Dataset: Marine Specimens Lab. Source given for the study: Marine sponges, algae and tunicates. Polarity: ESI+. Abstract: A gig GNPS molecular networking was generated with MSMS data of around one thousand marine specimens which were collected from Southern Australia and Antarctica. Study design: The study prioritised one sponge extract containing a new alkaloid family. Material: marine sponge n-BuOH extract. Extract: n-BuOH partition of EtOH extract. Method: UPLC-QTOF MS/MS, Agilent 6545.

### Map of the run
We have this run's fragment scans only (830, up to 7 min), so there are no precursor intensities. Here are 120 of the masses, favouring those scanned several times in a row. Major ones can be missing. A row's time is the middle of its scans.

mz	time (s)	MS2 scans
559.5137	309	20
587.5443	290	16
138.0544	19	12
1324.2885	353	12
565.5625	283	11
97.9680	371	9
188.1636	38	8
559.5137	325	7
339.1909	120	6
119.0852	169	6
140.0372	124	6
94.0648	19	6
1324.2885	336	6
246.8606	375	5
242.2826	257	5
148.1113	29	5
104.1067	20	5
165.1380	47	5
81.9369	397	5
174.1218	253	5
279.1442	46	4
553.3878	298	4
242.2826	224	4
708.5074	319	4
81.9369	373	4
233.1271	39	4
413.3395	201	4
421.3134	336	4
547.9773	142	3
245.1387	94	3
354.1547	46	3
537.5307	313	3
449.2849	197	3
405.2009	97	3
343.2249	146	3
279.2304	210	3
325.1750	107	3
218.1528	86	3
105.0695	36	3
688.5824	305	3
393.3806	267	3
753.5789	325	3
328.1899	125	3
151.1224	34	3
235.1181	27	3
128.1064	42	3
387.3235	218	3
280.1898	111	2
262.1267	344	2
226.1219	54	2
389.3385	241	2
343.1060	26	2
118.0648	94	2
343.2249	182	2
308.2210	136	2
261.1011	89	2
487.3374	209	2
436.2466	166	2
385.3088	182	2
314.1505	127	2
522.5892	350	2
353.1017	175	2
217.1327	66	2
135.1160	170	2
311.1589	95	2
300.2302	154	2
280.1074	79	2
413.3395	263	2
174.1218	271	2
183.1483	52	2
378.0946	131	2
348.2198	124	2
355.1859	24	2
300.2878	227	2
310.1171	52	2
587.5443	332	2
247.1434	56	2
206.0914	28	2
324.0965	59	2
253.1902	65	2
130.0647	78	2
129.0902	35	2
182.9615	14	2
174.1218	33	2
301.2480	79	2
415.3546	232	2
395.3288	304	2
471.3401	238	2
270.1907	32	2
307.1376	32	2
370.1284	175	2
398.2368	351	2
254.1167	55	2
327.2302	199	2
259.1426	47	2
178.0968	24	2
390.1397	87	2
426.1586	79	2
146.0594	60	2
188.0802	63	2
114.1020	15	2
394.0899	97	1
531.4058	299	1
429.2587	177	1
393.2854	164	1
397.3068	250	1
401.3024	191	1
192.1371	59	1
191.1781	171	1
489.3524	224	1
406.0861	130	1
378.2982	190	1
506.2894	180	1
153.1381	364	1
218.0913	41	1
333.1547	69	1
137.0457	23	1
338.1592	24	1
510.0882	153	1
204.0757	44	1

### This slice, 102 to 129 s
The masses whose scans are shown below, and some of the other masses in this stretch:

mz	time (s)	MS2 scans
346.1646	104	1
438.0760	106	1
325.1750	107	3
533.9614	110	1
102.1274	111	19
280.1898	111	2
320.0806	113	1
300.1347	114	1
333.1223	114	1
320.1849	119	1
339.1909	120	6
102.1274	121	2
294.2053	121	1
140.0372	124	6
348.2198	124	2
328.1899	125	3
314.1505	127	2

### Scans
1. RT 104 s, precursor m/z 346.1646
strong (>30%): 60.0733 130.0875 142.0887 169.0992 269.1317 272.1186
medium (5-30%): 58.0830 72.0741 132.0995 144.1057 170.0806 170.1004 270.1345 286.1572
By mass alone: 130.0875 C6H12NO2+.

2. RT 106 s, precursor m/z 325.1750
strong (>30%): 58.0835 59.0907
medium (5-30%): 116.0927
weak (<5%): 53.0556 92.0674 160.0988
Best ion formula, uncertain: C19H26NaO3+. Another ion of the same compound would help confirm this. Much of the strong signal is not assigned to this ion.

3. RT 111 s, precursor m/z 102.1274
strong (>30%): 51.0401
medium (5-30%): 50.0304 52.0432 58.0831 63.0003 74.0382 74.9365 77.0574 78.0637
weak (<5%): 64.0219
Best ion formula, uncertain: C6H16N+. Much of the strong signal is not assigned to this ion.

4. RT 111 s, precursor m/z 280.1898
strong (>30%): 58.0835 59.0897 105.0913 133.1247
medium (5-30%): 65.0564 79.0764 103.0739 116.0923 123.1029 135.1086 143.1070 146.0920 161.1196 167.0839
Best ion formula, uncertain: C16H26NO3+. Much of the strong signal is not assigned to this ion.

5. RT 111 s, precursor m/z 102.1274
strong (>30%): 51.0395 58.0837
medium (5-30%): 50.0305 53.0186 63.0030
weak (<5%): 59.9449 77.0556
Best ion formula, uncertain: C6H16N+. Much of the strong signal is not assigned to this ion.

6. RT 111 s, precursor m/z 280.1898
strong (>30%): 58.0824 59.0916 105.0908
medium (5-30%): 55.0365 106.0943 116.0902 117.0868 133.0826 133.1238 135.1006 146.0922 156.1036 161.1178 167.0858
By mass alone: 135.1006 C6H15O3+, 105.0908 C5H13O2+.

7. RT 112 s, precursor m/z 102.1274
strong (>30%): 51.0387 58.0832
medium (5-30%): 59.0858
Best ion formula, uncertain: C6H16N+. Much of the strong signal is not assigned to this ion.

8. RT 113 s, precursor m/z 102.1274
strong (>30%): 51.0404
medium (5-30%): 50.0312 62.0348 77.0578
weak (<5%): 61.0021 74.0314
Best ion formula, uncertain: C6H16N+. Much of the strong signal is not assigned to this ion.

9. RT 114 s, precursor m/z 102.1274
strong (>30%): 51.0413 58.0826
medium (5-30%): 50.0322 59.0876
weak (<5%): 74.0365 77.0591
Best ion formula, uncertain: C6H16N+. Much of the strong signal is not assigned to this ion.

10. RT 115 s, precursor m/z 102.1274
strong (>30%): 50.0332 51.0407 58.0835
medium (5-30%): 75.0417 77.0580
Best ion formula, uncertain: C6H16N+. Much of the strong signal is not assigned to this ion.

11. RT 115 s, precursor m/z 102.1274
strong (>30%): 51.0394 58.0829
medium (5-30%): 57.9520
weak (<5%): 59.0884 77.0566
Best ion formula, uncertain: C6H16N+. Much of the strong signal is not assigned to this ion.

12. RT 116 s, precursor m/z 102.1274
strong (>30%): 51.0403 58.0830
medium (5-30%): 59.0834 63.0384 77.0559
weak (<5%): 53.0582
Best ion formula, uncertain: C6H16N+. Much of the strong signal is not assigned to this ion.

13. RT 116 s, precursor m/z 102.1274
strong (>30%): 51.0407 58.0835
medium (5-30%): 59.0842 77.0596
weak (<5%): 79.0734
Best ion formula, uncertain: C6H16N+. Much of the strong signal is not assigned to this ion.

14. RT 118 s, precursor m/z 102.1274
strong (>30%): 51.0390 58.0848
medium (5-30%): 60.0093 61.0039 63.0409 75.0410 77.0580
Best ion formula, uncertain: C6H16N+. Much of the strong signal is not assigned to this ion.

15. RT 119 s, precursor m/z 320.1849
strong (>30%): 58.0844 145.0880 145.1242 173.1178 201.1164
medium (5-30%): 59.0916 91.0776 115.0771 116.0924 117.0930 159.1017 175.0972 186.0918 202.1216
Best ion formula, uncertain: C18H26NO4+. (p = 0.60).
Assigned peaks: 159.1017 C8H15O3+ | 173.1178 C9H17O3+ | 175.0972 C8H15O4+ | 186.0918 C12H12NO+

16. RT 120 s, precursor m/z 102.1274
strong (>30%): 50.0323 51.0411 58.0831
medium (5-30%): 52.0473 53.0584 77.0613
Best ion formula, uncertain: C6H16N+. Much of the strong signal is not assigned to this ion.

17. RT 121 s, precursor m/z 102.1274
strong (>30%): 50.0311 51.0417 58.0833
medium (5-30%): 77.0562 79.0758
Best ion formula, uncertain: C6H16N+. Much of the strong signal is not assigned to this ion.

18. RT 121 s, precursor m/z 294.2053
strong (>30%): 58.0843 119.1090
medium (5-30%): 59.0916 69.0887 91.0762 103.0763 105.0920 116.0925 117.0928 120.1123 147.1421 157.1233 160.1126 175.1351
By mass alone: 160.1126 C11H14N+, 157.1233 C9H17O2+, 105.0920 C5H13O2+, 103.0763 C5H11O2+, 91.0762 C4H11O2+.

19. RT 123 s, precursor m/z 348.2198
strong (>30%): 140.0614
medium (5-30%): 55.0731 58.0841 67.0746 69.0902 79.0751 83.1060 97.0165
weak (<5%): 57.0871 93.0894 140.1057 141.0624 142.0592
Ion formula C17H34NO4S+; adduct and structure open. This scan alone may not settle the call. (p = 0.97)

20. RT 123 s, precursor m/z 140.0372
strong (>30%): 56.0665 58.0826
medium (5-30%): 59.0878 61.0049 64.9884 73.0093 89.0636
Best ion formula, uncertain: C3H10NO3S+. Much of the strong signal is not assigned to this ion.

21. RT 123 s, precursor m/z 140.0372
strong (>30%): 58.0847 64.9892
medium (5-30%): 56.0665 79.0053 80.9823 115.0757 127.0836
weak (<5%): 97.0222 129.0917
Ion formula C3H10NO3S+; adduct and structure open. This scan alone may not settle the call. Much of the strong signal is not assigned to this ion.

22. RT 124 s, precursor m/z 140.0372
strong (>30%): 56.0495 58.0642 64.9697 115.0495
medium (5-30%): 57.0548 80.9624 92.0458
C3H10NO3S+; most likely C3H9NO3S as [M+H]+. No structure assigned. (p = 0.92).
Assigned peaks: 56.0495 C3H6N+ | 58.0642 C3H8N+ | 64.9697 HO2S+
Ranked candidates for C3H9NO3S [M+H]+: 40% N-Methyltaurine, CNCCS(=O)(=O)O | 27% Homotaurine, NCCCS(=O)(=O)O | 33% not listed

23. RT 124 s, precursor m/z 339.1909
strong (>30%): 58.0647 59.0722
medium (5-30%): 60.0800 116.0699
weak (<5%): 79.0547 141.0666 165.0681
Candidate ion formulas, none certain: C17H27N2O5+ 0.43. By mass alone: 116.0699 C5H10NO2+, 60.0800 C3H10N+, 58.0647 C3H8N+.

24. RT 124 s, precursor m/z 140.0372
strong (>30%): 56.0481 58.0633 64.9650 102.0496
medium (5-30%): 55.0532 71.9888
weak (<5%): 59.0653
Best ion formula, uncertain: C3H10NO3S+. This scan alone may not settle the call. Much of the strong signal is not assigned to this ion.

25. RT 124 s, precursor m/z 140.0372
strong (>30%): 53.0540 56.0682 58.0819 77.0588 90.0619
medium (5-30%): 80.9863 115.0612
Ion formula C3H10NO3S+; adduct and structure open. This scan alone may not settle the call. Much of the strong signal is not assigned to this ion.

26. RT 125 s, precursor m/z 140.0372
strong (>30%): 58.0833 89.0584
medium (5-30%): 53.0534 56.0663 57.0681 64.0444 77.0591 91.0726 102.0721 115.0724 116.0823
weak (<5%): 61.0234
Ion formula C3H10NO3S+; adduct and structure open. This scan alone may not settle the call. Much of the strong signal is not assigned to this ion.

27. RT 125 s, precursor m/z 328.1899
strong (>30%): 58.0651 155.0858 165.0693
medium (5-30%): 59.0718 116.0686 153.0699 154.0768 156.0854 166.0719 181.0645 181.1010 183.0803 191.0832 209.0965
Best ion formula, uncertain: C20H26NO3+. (p = 0.82).
Assigned peaks: 58.0651 C3H8N+ | 153.0699 C12H9+ | 155.0858 C12H11+ | 165.0693 C13H9+ | 181.0645 C13H9O+ | 181.1010 C14H13+ | 183.0803 C13H11O+ | 209.0965 C15H13O+

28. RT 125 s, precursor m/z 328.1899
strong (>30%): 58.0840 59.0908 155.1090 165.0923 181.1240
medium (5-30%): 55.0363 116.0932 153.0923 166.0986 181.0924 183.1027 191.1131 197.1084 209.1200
Best ion formula, uncertain: C20H26NO3+. Much of the strong signal is not assigned to this ion.

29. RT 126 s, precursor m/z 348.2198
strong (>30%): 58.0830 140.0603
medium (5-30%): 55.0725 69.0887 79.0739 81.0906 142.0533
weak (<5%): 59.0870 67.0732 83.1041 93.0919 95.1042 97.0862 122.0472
Ion formula C17H34NO4S+; adduct and structure open. This scan alone may not settle the call. Much of the strong signal is not assigned to this ion.

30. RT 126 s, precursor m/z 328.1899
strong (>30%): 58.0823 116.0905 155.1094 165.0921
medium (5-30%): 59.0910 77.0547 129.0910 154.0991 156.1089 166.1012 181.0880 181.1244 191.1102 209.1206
Best ion formula, uncertain: C20H26NO3+. This scan alone may not settle the call. Much of the strong signal is not assigned to this ion.

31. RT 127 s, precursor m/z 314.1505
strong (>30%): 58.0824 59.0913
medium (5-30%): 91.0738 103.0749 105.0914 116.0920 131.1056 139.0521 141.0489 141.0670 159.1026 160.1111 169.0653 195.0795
By mass alone: 105.0914 C5H13O2+, 91.0738 C4H11O2+.

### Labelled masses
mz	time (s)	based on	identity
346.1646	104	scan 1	unknown
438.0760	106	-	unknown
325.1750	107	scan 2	tentatively C19H26NaO3+ (the spectrum may be mixed)
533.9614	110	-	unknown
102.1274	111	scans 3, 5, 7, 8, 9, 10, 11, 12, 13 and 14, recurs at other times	tentatively C6H16N+ (the spectrum may be mixed) (perhaps background, or a peak's tail)
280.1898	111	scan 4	tentatively C16H26NO3+ (the spectrum may be mixed)
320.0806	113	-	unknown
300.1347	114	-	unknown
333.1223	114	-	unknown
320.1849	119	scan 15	tentatively C18H26NO4+
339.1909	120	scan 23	unknown
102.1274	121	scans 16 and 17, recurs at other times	tentatively C6H16N+ (the spectrum may be mixed) (perhaps background, or a peak's tail)
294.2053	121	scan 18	unknown
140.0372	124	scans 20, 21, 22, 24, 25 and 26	probably C3H9NO3S [M+H]+
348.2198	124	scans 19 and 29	probably C17H34NO4S+
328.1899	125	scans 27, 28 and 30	tentatively C20H26NO3+
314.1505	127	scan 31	unknown